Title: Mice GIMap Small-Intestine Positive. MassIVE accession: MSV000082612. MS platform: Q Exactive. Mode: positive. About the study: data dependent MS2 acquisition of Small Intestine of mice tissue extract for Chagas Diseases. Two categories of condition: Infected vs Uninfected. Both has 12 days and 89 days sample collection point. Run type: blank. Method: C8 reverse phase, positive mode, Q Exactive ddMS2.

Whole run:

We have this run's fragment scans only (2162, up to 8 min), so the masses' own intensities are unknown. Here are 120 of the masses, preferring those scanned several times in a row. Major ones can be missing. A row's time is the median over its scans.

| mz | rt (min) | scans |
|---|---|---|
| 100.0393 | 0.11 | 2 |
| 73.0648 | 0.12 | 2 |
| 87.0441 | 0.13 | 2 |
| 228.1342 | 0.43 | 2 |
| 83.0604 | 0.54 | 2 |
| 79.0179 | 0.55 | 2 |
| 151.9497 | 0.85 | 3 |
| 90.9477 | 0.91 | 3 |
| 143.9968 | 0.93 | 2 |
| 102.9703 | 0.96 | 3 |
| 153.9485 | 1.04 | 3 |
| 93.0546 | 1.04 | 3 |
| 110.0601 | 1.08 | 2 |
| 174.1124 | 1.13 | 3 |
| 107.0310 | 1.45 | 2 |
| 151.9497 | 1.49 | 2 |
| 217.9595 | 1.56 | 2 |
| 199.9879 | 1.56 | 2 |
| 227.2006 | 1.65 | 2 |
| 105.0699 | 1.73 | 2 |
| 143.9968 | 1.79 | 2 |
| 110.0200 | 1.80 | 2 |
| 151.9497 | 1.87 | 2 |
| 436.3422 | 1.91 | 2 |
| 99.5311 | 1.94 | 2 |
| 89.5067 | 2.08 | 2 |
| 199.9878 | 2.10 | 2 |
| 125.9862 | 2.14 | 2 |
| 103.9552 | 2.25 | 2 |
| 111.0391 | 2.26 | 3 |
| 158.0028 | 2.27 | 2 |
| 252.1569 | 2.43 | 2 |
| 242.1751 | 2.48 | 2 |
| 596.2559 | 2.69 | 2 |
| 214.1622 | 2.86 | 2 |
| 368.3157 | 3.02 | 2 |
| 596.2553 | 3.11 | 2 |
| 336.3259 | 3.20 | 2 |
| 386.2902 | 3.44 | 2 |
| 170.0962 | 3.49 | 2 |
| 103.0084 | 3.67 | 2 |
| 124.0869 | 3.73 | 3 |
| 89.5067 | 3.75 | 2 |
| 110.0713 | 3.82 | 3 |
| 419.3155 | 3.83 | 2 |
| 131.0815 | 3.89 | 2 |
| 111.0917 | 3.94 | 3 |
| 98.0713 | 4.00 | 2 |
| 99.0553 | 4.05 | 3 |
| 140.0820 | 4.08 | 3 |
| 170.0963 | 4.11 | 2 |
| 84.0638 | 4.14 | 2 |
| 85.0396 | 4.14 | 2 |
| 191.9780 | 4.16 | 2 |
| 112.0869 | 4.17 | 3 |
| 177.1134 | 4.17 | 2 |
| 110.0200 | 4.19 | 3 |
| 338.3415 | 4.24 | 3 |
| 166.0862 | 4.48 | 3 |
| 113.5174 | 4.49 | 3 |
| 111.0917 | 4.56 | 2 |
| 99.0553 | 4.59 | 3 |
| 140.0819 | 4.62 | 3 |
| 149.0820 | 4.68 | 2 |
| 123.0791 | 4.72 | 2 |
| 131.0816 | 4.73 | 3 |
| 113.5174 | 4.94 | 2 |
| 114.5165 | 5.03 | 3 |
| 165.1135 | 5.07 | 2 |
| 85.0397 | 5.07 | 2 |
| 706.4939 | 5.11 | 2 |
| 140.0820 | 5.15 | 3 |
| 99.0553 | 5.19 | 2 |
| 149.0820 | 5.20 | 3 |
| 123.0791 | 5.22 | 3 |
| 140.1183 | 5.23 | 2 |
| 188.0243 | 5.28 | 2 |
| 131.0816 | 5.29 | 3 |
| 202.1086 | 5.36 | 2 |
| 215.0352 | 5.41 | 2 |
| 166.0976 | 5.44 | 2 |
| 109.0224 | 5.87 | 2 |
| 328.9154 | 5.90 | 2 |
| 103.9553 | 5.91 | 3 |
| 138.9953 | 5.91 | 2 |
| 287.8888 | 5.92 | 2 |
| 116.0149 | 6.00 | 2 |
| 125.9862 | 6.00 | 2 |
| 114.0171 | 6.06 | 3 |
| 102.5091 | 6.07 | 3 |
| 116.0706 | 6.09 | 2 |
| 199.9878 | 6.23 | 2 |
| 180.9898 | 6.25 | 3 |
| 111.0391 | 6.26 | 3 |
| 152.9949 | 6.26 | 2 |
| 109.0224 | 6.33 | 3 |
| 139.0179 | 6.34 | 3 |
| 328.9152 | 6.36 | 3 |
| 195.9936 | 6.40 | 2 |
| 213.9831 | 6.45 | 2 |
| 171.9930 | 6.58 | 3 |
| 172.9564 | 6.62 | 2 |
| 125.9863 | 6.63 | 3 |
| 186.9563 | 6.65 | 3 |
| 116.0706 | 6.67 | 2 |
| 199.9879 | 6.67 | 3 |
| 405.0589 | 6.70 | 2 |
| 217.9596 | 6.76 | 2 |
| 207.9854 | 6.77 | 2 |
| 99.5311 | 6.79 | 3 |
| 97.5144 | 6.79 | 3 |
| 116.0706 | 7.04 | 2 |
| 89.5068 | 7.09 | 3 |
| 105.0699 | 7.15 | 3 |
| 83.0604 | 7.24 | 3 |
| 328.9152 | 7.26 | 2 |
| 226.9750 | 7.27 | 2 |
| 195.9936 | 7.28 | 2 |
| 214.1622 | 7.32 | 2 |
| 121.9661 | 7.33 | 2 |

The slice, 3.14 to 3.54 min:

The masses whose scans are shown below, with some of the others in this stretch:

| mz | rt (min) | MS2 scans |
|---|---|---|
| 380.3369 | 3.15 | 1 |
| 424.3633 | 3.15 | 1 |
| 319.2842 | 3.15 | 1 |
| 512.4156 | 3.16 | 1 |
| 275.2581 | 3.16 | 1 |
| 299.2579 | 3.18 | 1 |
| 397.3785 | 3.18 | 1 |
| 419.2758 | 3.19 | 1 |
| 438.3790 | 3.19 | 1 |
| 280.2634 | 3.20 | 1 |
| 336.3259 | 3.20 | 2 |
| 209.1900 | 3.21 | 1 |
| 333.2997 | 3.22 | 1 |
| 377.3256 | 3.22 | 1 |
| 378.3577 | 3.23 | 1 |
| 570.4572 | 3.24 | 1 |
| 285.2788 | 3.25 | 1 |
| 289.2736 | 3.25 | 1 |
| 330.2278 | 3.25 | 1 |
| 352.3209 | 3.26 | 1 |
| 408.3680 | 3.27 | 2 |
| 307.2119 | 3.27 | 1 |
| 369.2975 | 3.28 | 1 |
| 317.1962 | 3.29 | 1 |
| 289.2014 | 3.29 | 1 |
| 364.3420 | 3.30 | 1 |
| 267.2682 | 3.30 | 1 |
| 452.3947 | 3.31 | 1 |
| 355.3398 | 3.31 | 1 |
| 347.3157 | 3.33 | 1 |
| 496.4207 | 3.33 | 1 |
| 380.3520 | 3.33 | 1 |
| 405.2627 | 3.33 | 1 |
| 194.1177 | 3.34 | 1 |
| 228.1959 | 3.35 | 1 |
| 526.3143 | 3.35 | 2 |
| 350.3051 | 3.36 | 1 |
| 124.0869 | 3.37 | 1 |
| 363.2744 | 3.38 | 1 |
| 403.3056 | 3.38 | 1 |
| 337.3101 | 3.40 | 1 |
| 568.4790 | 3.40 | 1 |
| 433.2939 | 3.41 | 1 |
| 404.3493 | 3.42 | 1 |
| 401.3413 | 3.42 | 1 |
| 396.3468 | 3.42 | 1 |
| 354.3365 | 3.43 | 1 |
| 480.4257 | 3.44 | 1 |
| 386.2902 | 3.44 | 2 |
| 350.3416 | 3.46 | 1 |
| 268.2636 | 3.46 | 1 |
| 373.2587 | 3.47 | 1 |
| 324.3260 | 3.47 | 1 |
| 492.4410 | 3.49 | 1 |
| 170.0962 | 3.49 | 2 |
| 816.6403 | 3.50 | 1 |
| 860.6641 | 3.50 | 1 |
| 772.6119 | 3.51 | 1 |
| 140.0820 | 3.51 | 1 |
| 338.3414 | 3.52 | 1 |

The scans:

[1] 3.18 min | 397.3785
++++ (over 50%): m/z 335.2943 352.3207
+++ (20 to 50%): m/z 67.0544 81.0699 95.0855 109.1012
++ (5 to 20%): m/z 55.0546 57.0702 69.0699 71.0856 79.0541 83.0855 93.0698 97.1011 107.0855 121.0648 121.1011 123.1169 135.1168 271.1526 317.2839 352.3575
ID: Precursor loses C2H7N to 352.3207. Low-mass fragments fit 135.1168 C10H15+, 123.1169 C9H15+, 121.1011 C9H13+, 121.0648 C8H9O+, 109.1012 C8H13+, 107.0855 C8H11+, 97.1011 C7H13+, 95.0855 C7H11+, 93.0698 C7H9+, 83.0855 C6H11+, 81.0699 C6H9+, 79.0541 C6H7+, 71.0856 C5H11+, 69.0699 C5H9+, 67.0544 C5H7+, 57.0702 C4H9+, 55.0546 C4H7+. Candidate ion formulas, none certain: C24H49N2O2+, score 0.29.

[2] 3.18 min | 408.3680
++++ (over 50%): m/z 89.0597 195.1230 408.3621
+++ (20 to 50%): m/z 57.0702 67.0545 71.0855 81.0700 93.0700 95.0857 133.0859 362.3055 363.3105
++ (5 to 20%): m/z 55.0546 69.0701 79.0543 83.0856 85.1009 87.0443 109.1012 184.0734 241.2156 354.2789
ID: Precursor loses C2H7N to 363.3105. Low-mass fragments fit 133.0859 C6H13O3+, 109.1012 C8H13+, 95.0857 C7H11+, 93.0700 C7H9+, 89.0597 C4H9O2+, 87.0443 C4H7O2+, 85.1009 C6H13+, 83.0856 C6H11+, 81.0700 C6H9+, 79.0543 C6H7+, 71.0855 C5H11+, 69.0701 C5H9+, 67.0545 C5H7+, 57.0702 C4H9+, 55.0546 C4H7+.

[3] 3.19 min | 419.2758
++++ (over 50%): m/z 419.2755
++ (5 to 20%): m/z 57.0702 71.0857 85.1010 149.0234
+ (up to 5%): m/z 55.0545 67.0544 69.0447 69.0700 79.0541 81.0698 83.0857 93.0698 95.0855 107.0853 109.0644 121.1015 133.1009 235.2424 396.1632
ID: Low-mass fragments fit 133.1009 C10H13+, 121.1015 C9H13+, 109.0644 C7H9O+, 107.0853 C8H11+, 95.0855 C7H11+, 93.0698 C7H9+, 85.1010 C6H13+, 83.0857 C6H11+, 81.0698 C6H9+, 79.0541 C6H7+, 71.0857 C5H11+, 69.0700 C5H9+, 69.0447 C3H5N2+, 67.0544 C5H7+, 57.0702 C4H9+, 55.0545 C4H7+.

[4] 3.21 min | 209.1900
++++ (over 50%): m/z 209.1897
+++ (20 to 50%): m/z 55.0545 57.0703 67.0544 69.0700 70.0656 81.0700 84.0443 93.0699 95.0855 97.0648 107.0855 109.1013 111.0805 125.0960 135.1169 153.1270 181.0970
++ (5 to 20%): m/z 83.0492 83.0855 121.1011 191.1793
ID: Precursor loses H2O to 191.1793, C4H8 to 153.1270. Low-mass fragments fit 153.1270 C10H17O+, 135.1169 C10H15+, 125.0960 C8H13O+, 121.1011 C9H13+, 111.0805 C7H11O+, 109.1013 C8H13+, 107.0855 C8H11+, 97.0648 C6H9O+, 95.0855 C7H11+, 93.0699 C7H9+, 83.0855 C6H11+, 83.0492 C5H7O+, 81.0700 C6H9+, 69.0700 C5H9+, 67.0544 C5H7+, 57.0703 C4H9+, 55.0545 C4H7+.

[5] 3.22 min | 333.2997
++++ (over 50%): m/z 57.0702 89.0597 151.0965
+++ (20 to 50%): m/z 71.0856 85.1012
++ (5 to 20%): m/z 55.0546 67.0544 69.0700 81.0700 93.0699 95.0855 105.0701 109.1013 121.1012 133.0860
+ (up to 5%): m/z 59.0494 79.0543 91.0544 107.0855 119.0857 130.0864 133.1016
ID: Tentatively 2-[2-(2-tridecoxyethoxy)ethoxy]ethanol, CCCCCCCCCCCCCOCCOCCOCCO or a related isomer (C19H40O4, [M+H]+). Confidence 0.61. Likely class: Organooxygen compounds.
Assigned peaks: 55.0546: C4H7+; 57.0702: C4H9+; 59.0494: C3H7O+; 67.0544: C5H7+; 69.0700: C5H9+; 71.0856: C5H11+; 79.0543: C6H7+; 81.0700: C6H9+; 85.1012: C6H13+; 91.0544: C7H7+; 93.0699: C7H9+; 95.0855: C7H11+; 105.0701: C8H9+; 107.0855: C8H11+; 109.1013: C8H13+; 121.1012: C9H13+; 151.0965: C6H15O4+

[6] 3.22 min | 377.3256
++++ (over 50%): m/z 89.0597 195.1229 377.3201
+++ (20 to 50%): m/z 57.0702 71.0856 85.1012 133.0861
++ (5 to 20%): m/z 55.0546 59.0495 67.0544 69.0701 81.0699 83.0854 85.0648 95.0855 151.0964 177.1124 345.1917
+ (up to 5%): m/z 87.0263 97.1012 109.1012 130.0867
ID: Candidate ion formulas, none certain: C21H45O5+, score 0.77. The first would be C21H44O5 as [M+H]+. Under C21H45O5+: fragments: 195.1229 C8H19O5+, 151.0964 C6H15O4+, 109.1012 C8H13+, 97.1012 C7H13+, 95.0855 C7H11+, 85.1012 C6H13+, 85.0648 C5H9O+, 83.0854 C6H11+, 81.0699 C6H9+, 71.0856 C5H11+, 69.0701 C5H9+, 67.0544 C5H7+, 59.0495 C3H7O+, 57.0702 C4H9+, 55.0546 C4H7+.

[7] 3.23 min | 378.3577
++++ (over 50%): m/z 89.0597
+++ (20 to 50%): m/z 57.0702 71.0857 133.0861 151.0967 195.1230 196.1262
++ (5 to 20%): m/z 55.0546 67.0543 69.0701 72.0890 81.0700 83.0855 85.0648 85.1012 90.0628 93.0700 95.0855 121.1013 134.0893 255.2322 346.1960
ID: Tentatively 2-[2-(2-pentadecoxyethoxy)ethoxy]ethanol, CCCCCCCCCCCCCCCOCCOCCOCCO or a related isomer (C21H44O4, [M+NH4]+). Confidence 0.58. Likely class: Organooxygen compounds.
Assigned peaks: 55.0546: C4H7+; 57.0702: C4H9+; 67.0543: C5H7+; 69.0701: C5H9+; 71.0857: C5H11+; 81.0700: C6H9+; 83.0855: C6H11+; 85.0648: C5H9O+; 85.1012: C6H13+; 93.0700: C7H9+; 95.0855: C7H11+; 121.1013: C9H13+; 151.0967: C6H15O4+

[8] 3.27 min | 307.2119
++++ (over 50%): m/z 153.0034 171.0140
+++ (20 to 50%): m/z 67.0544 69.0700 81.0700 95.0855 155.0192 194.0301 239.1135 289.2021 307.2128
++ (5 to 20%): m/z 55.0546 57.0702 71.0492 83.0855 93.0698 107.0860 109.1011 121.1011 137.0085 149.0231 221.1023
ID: Precursor loses H2O to 289.2021. Low-mass fragments fit 107.0860 C8H11+, 95.0855 C7H11+, 93.0698 C7H9+, 83.0855 C6H11+, 81.0700 C6H9+, 71.0492 C4H7O+, 69.0700 C5H9+, 67.0544 C5H7+, 57.0702 C4H9+, 55.0546 C4H7+.

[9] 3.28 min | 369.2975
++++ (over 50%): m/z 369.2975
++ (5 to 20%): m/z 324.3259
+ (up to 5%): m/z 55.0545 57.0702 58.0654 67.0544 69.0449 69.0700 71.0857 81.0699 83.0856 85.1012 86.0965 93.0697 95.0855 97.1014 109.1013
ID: Ion formula C20H42NaO4+; adduct and structure open. This ion alone may not settle the call.

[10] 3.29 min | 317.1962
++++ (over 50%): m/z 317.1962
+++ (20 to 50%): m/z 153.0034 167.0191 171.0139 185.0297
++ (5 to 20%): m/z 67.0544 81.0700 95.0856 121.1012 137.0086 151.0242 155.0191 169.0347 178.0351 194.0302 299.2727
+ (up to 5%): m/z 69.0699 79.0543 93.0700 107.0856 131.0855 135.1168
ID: Low-mass fragments fit 135.1168 C10H15+, 121.1012 C9H13+, 107.0856 C8H11+, 95.0856 C7H11+, 93.0700 C7H9+, 81.0700 C6H9+, 79.0543 C6H7+, 69.0699 C5H9+, 67.0544 C5H7+.

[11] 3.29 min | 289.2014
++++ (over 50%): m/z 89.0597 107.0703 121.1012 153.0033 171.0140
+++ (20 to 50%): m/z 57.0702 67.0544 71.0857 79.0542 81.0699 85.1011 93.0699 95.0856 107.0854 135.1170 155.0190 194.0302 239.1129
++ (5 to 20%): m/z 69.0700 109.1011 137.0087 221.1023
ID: Low-mass fragments fit 109.1011 C8H13+, 107.0703 C4H11O3+, 95.0856 C7H11+, 89.0597 C4H9O2+, 85.1011 C6H13+, 81.0699 C6H9+, 79.0542 C6H7+, 71.0857 C5H11+, 69.0700 C5H9+, 67.0544 C5H7+, 57.0702 C4H9+.

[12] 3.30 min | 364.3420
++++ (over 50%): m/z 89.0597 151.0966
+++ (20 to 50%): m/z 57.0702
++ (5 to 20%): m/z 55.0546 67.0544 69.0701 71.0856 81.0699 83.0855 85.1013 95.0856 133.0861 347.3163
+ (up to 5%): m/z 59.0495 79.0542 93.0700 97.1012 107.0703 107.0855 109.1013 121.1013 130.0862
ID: Tentatively 2-[2-(2-tetradecoxyethoxy)ethoxy]ethanol, CCCCCCCCCCCCCCOCCOCCOCCO or a related isomer (C20H42O4, [M+NH4]+). Confidence 0.69. Likely class: Organooxygen compounds.
Assigned peaks: 55.0546: C4H7+; 57.0702: C4H9+; 67.0544: C5H7+; 69.0701: C5H9+; 71.0856: C5H11+; 81.0699: C6H9+; 83.0855: C6H11+; 85.1013: C6H13+; 95.0856: C7H11+; 97.1012: C7H13+; 151.0966: C6H15O4+; 347.3163: C20H43O4+ (loss of NH3)

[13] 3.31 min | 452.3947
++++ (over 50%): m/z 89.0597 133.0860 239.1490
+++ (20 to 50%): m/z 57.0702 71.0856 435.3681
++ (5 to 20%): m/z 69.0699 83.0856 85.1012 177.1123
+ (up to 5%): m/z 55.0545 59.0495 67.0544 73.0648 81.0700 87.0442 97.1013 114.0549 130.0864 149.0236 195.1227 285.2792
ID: Likely CCCCCCCCCCCCCCOCCOCCOCCOCCOCCO or a close isomer (C24H50O6, [M+NH4]+). Confidence 0.73. Likely class: Organooxygen compounds.
Assigned peaks: 57.0702: C4H9+; 59.0495: C3H7O+; 69.0699: C5H9+; 71.0856: C5H11+; 81.0700: C6H9+; 83.0856: C6H11+; 85.1012: C6H13+; 239.1490: C10H23O6+; 435.3681: C24H51O6+ (loss of NH3)

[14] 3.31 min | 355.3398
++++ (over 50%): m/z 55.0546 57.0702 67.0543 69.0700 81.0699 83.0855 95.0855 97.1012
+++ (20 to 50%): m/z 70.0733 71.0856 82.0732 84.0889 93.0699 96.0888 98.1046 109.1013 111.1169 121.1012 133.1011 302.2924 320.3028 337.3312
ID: Precursor loses H2O + NH3 to 320.3028. Low-mass fragments fit 133.1011 C10H13+, 121.1012 C9H13+, 111.1169 C8H15+, 109.1013 C8H13+, 97.1012 C7H13+, 95.0855 C7H11+, 93.0699 C7H9+, 83.0855 C6H11+, 81.0699 C6H9+, 71.0856 C5H11+, 69.0700 C5H9+, 67.0543 C5H7+, 57.0702 C4H9+, 55.0546 C4H7+.

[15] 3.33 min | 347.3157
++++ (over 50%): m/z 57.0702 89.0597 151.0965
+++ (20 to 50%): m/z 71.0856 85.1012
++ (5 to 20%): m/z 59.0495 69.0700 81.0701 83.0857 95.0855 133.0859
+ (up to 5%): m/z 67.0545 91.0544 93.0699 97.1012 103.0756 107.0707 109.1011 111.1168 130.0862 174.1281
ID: Elutes with scan 12, and the two masses fit one molecule, C20H42O4, as [M+NH4]+ there and [M+H]+ here. Likely 2-[2-(2-tetradecoxyethoxy)ethoxy]ethanol, CCCCCCCCCCCCCCOCCOCCOCCO or a close isomer (C20H42O4, [M+H]+). Confidence 0.70. Likely class: Organooxygen compounds.
Assigned peaks: 57.0702: C4H9+; 59.0495: C3H7O+; 67.0545: C5H7+; 69.0700: C5H9+; 71.0856: C5H11+; 81.0701: C6H9+; 83.0857: C6H11+; 85.1012: C6H13+; 95.0855: C7H11+; 107.0707: C4H11O3+; 151.0965: C6H15O4+

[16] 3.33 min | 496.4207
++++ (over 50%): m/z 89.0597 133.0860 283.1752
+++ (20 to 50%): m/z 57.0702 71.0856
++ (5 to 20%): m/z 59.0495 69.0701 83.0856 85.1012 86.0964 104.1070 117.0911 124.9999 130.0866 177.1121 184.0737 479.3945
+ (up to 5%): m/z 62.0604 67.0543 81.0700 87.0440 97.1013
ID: Tentatively 3,6,9,12,15,18-Hexaoxadotriacontan-1-ol, CCCCCCCCCCCCCCOCCOCCOCCOCCOCCOCCO or a related isomer (C26H54O7, [M+NH4]+). Confidence 0.56. Likely class: Organooxygen compounds.
Assigned peaks: 57.0702: C4H9+; 59.0495: C3H7O+; 69.0701: C5H9+; 71.0856: C5H11+; 83.0856: C6H11+; 85.1012: C6H13+; 117.0911: C6H13O2+; 283.1752: C12H27O7+; 479.3945: C26H55O7+ (loss of NH3)

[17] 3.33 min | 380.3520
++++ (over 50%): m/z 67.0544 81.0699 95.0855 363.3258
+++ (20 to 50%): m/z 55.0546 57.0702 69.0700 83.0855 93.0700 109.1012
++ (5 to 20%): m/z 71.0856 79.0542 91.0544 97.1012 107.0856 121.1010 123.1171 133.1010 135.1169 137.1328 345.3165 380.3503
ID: Likely formula C24H42O2 ([M+NH4]+, ion C24H46NO2+). Confidence 0.84.
Assigned peaks: 55.0546: C4H7+; 57.0702: C4H9+; 67.0544: C5H7+; 69.0700: C5H9+; 71.0856: C5H11+; 79.0542: C6H7+; 81.0699: C6H9+; 83.0855: C6H11+; 91.0544: C7H7+; 93.0700: C7H9+; 95.0855: C7H11+; 97.1012: C7H13+; 107.0856: C8H11+; 109.1012: C8H13+; 121.1010: C9H13+; 123.1171: C9H15+; 133.1010: C10H13+; 135.1169: C10H15+; 137.1328: C10H17+; 363.3258: C24H43O2+ (loss of NH3); 380.3503: C24H46NO2+ precursor

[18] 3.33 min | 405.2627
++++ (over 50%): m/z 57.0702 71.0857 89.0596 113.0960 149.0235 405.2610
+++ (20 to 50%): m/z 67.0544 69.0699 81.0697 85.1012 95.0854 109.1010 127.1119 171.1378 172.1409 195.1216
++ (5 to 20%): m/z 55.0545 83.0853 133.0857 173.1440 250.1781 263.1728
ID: Candidate ion formulas, none certain: C24H37O5+, score 0.57. Under C24H37O5+: fragments: 171.1378 C10H19O2+, 149.0235 C8H5O3+, 127.1119 C8H15O+, 113.0960 C7H13O+, 109.1010 C8H13+, 95.0854 C7H11+, 85.1012 C6H13+, 83.0853 C6H11+, 81.0697 C6H9+, 71.0857 C5H11+, 69.0699 C5H9+, 67.0544 C5H7+, 57.0702 C4H9+, 55.0545 C4H7+.

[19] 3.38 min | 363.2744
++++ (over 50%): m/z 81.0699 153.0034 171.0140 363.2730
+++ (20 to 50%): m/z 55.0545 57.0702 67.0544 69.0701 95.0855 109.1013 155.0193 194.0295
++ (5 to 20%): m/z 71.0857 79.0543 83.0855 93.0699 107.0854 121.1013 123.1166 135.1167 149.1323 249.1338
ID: Low-mass fragments fit 149.1323 C11H17+, 135.1167 C10H15+, 123.1166 C9H15+, 121.1013 C9H13+, 109.1013 C8H13+, 107.0854 C8H11+, 95.0855 C7H11+, 93.0699 C7H9+, 83.0855 C6H11+, 81.0699 C6H9+, 79.0543 C6H7+, 71.0857 C5H11+, 69.0701 C5H9+, 67.0544 C5H7+, 57.0702 C4H9+, 55.0545 C4H7+.

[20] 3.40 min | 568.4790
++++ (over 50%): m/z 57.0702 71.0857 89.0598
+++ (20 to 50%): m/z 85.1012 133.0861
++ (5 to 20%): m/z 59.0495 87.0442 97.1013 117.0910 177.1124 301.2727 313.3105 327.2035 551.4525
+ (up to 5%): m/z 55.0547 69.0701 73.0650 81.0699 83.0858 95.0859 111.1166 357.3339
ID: Tentatively CCCCCCCCCCCCCCCCOCCOCCOCCOCCOCCOCCOCCO or a related isomer (C30H62O8, [M+NH4]+). Confidence 0.65. Likely class: Organooxygen compounds.
Assigned peaks: 55.0547: C4H7+; 57.0702: C4H9+; 59.0495: C3H7O+; 69.0701: C5H9+; 71.0857: C5H11+; 73.0650: C4H9O+; 81.0699: C6H9+; 83.0858: C6H11+; 85.1012: C6H13+; 87.0442: C4H7O2+; 95.0859: C7H11+; 97.1013: C7H13+; 111.1166: C8H15+; 117.0910: C6H13O2+; 551.4525: C30H63O8+ (loss of NH3)

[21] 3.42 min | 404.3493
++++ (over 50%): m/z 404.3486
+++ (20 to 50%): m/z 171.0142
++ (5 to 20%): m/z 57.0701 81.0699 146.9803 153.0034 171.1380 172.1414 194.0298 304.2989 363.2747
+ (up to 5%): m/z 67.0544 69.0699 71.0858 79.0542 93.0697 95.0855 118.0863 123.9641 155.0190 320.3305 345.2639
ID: Low-mass fragments fit 171.1380 C10H19O2+, 118.0863 C5H12NO2+, 95.0855 C7H11+, 93.0697 C7H9+, 81.0699 C6H9+, 79.0542 C6H7+, 71.0858 C5H11+, 69.0699 C5H9+, 67.0544 C5H7+, 57.0701 C4H9+.

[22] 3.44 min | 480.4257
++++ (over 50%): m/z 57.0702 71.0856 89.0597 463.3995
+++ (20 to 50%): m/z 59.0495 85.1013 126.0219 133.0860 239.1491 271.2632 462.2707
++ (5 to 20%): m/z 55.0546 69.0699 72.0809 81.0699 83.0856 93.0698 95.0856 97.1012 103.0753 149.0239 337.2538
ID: Tentatively 2-[2-[2-[2-(2-hexadecoxyethoxy)ethoxy]ethoxy]ethoxy]ethanol, CCCCCCCCCCCCCCCCOCCOCCOCCOCCOCCO or a related isomer (C26H54O6, [M+NH4]+). Confidence 0.52.
Assigned peaks: 55.0546: C4H7+; 57.0702: C4H9+; 59.0495: C3H7O+; 69.0699: C5H9+; 71.0856: C5H11+; 81.0699: C6H9+; 83.0856: C6H11+; 85.1013: C6H13+; 93.0698: C7H9+; 95.0856: C7H11+; 97.1012: C7H13+; 103.0753: C5H11O2+; 239.1491: C10H23O6+; 463.3995: C26H55O6+ (loss of NH3)
Ranked candidates for C26H54O6 [M+NH4]+: 2-[2-[2-[2-(2-hexadecoxyethoxy)ethoxy]ethoxy]ethoxy]ethanol, CCCCCCCCCCCCCCCCOCCOCCOCCOCCOCCO, p=0.43; something else, p=0.57

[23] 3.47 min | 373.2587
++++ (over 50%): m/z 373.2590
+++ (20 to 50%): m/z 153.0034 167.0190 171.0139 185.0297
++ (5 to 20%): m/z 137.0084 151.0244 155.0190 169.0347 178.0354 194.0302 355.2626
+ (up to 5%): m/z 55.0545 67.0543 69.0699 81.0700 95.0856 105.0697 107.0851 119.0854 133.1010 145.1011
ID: Low-mass fragments fit 145.1011 C11H13+, 133.1010 C10H13+, 119.0854 C9H11+, 107.0851 C8H11+, 105.0697 C8H9+, 95.0856 C7H11+, 81.0700 C6H9+, 69.0699 C5H9+, 67.0543 C5H7+, 55.0545 C4H7+.

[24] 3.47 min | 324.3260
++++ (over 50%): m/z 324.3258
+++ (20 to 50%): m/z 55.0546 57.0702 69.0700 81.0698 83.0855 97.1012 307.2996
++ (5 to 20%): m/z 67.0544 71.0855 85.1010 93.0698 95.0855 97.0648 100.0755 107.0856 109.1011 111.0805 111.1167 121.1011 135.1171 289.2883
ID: Likely the lipid FA 21:1 amide (C21H41NO, [M+H]+). Confidence 0.75.
Assigned peaks: 55.0546: C4H7+; 57.0702: C4H9+; 67.0544: C5H7+; 69.0700: C5H9+; 71.0855: C5H11+; 81.0698: C6H9+; 83.0855: C6H11+; 85.1010: C6H13+; 93.0698: C7H9+; 95.0855: C7H11+; 97.0648: C6H9O+; 97.1012: C7H13+; 100.0755: C5H10NO+; 107.0856: C8H11+; 109.1011: C8H13+; 111.0805: C7H11O+; 111.1167: C8H15+; 121.1011: C9H13+; 135.1171: C10H15+; 289.2883: C21H37+ (loss of H2O + NH3); 307.2996: C21H39O+ (loss of NH3); 324.3258: C21H42NO+ precursor

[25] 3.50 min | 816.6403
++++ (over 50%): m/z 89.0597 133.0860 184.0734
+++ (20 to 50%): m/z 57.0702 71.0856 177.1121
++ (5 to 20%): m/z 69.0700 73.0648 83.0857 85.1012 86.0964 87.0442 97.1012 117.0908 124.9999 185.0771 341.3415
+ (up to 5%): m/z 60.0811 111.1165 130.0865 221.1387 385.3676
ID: Low-mass fragments fit 133.0860 C6H13O3+, 117.0908 C6H13O2+, 97.1012 C7H13+, 89.0597 C4H9O2+, 87.0442 C4H7O2+, 86.0964 C5H12N+, 85.1012 C6H13+, 83.0857 C6H11+, 73.0648 C4H9O+, 71.0856 C5H11+, 69.0700 C5H9+, 57.0702 C4H9+.

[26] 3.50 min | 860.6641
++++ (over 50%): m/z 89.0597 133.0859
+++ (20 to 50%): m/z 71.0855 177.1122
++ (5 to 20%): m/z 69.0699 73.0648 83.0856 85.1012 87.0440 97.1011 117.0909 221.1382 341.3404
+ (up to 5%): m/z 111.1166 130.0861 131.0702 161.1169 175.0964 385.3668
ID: Tentatively CCCCCCCCCCCCCCCCCCOCCOCCOCCOCCOCCOCCOCCOCCOCCOCCOCCOCCOCCO or a related isomer (C44H90O14, [M+NH4]+). Confidence 0.58. Likely class: Organooxygen compounds.
Assigned peaks: 69.0699: C5H9+; 71.0855: C5H11+; 73.0648: C4H9O+; 83.0856: C6H11+; 85.1012: C6H13+; 87.0440: C4H7O2+; 89.0597: C4H9O2+; 97.1011: C7H13+; 111.1166: C8H15+; 117.0909: C6H13O2+; 133.0859: C6H13O3+; 177.1122: C8H17O4+; 221.1382: C10H21O5+; 341.3404: C22H45O2+

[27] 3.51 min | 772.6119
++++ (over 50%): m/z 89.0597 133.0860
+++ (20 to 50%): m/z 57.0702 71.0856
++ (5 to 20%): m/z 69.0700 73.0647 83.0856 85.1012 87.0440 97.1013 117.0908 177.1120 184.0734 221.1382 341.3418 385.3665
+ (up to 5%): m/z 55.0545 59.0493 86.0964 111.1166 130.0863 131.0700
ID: Tentatively CCCCCCCCCCCCCCCCCCOCCOCCOCCOCCOCCOCCOCCOCCOCCOCCOCCO or a related isomer (C40H82O12, [M+NH4]+). Confidence 0.58. Likely class: Organooxygen compounds.
Assigned peaks: 57.0702: C4H9+; 69.0700: C5H9+; 71.0856: C5H11+; 73.0647: C4H9O+; 83.0856: C6H11+; 85.1012: C6H13+; 87.0440: C4H7O2+; 89.0597: C4H9O2+; 97.1013: C7H13+; 117.0908: C6H13O2+; 133.0860: C6H13O3+; 177.1120: C8H17O4+; 221.1382: C10H21O5+; 341.3418: C22H45O2+; 385.3665: C24H49O3+

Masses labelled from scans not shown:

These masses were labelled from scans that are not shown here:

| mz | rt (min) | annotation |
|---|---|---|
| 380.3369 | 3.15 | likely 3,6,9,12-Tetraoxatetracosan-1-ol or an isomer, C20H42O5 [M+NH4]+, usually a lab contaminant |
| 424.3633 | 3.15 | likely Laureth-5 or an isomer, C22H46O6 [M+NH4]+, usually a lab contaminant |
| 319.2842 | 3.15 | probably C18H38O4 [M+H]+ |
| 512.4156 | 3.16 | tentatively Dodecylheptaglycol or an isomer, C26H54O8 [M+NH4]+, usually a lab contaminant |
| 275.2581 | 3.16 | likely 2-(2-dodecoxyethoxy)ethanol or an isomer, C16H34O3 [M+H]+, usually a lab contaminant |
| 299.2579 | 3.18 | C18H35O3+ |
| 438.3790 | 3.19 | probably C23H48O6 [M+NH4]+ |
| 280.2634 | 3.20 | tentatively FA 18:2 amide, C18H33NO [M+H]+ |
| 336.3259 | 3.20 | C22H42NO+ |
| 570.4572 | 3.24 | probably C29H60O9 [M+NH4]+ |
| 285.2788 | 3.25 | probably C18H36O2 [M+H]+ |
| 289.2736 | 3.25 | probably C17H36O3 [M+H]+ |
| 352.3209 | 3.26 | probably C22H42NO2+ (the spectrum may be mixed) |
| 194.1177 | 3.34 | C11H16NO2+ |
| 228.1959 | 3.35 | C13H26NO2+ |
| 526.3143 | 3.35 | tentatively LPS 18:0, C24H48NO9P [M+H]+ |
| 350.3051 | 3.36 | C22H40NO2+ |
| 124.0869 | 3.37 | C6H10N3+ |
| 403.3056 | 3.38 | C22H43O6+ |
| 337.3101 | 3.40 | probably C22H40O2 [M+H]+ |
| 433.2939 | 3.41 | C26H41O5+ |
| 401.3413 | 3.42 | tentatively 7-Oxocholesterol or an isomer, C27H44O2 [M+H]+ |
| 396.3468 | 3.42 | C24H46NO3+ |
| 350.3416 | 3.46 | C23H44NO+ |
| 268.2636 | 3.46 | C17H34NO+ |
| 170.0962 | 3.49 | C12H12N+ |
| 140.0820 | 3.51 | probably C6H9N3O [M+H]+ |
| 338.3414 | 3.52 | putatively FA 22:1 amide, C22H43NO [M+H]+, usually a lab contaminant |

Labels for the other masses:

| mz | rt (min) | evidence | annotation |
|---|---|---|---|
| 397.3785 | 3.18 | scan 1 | unlabelled |
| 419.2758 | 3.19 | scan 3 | unlabelled |
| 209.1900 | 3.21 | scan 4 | unlabelled |
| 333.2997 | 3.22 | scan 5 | tentatively 2-[2-(2-tridecoxyethoxy)ethoxy]ethanol or an isomer, C19H40O4 [M+H]+, usually a lab contaminant |
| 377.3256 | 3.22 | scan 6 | unlabelled |
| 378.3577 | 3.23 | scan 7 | tentatively 2-[2-(2-pentadecoxyethoxy)ethoxy]ethanol or an isomer, C21H44O4 [M+NH4]+, usually a lab contaminant |
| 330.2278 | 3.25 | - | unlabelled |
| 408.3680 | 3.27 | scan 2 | unlabelled |
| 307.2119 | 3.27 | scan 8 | unlabelled |
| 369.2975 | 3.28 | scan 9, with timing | probably [M+Na]+ of the molecule that gives 347.3157 (likely 2-[2-(2-tetradecoxyethoxy)ethoxy]ethanol or an isomer), usually a lab contaminant |
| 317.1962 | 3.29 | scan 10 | unlabelled |
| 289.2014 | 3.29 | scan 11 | unlabelled |
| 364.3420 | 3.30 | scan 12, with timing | probably [M+NH4]+ of the molecule that gives 347.3157 (likely 2-[2-(2-tetradecoxyethoxy)ethoxy]ethanol or an isomer), usually a lab contaminant |
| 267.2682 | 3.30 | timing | probably [M+H-H2O]+ of the molecule that gives 285.2788 (C18H36O2) |
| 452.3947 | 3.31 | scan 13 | likely CCCCCCCCCCCCCCOCCOCCOCCOCCOCCO or an isomer, C24H50O6 [M+NH4]+, usually a lab contaminant |
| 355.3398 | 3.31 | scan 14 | unlabelled |
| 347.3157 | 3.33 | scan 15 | likely 2-[2-(2-tetradecoxyethoxy)ethoxy]ethanol or an isomer, C20H42O4 [M+H]+, usually a lab contaminant |
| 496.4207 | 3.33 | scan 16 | tentatively 3,6,9,12,15,18-Hexaoxadotriacontan-1-ol or an isomer, C26H54O7 [M+NH4]+, usually a lab contaminant |
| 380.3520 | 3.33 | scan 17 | probably C24H42O2 [M+NH4]+ |
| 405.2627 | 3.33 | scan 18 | unlabelled |
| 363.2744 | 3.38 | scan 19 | unlabelled |
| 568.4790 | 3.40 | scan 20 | tentatively CCCCCCCCCCCCCCCCOCCOCCOCCOCCOCCOCCOCCO or an isomer, C30H62O8 [M+NH4]+, usually a lab contaminant |
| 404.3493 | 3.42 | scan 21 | unlabelled |
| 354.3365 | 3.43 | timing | probably [M+NH4]+ of the molecule that gives 337.3101 (C22H40O2) |
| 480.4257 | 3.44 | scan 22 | tentatively 2-[2-[2-[2-(2-hexadecoxyethoxy)ethoxy]ethoxy]ethoxy]ethanol or an isomer, C26H54O6 [M+NH4]+, usually a lab contaminant |
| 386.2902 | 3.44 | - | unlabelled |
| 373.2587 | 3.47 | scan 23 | unlabelled |
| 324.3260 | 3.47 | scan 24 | likely FA 21:1 amide, C21H41NO [M+H]+ |
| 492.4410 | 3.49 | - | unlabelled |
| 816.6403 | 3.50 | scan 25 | unlabelled |
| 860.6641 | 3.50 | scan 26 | tentatively CCCCCCCCCCCCCCCCCCOCCOCCOCCOCCOCCOCCOCCOCCOCCOCCOCCOCCOCCO or an isomer, C44H90O14 [M+NH4]+, usually a lab contaminant |
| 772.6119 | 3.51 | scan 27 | tentatively CCCCCCCCCCCCCCCCCCOCCOCCOCCOCCOCCOCCOCCOCCOCCOCCOCCO or an isomer, C40H82O12 [M+NH4]+, usually a lab contaminant |

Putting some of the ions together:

- At 3.25 min, 2 masses probably come from one molecule, C18H36O2: 285.2788 [M+H]+ and 267.2682 [M+H-H2O]+.
- At 3.33 min, 3 masses probably come from one molecule, likely 2-[2-(2-tetradecoxyethoxy)ethoxy]ethanol or an isomer (C20H42O4), usually a lab contaminant: 347.3157 [M+H]+, 369.2975 [M+Na]+ and 364.3420 [M+NH4]+.
- At 3.40 min, 2 masses probably come from one molecule, C22H40O2: 337.3101 [M+H]+ and 354.3365 [M+NH4]+.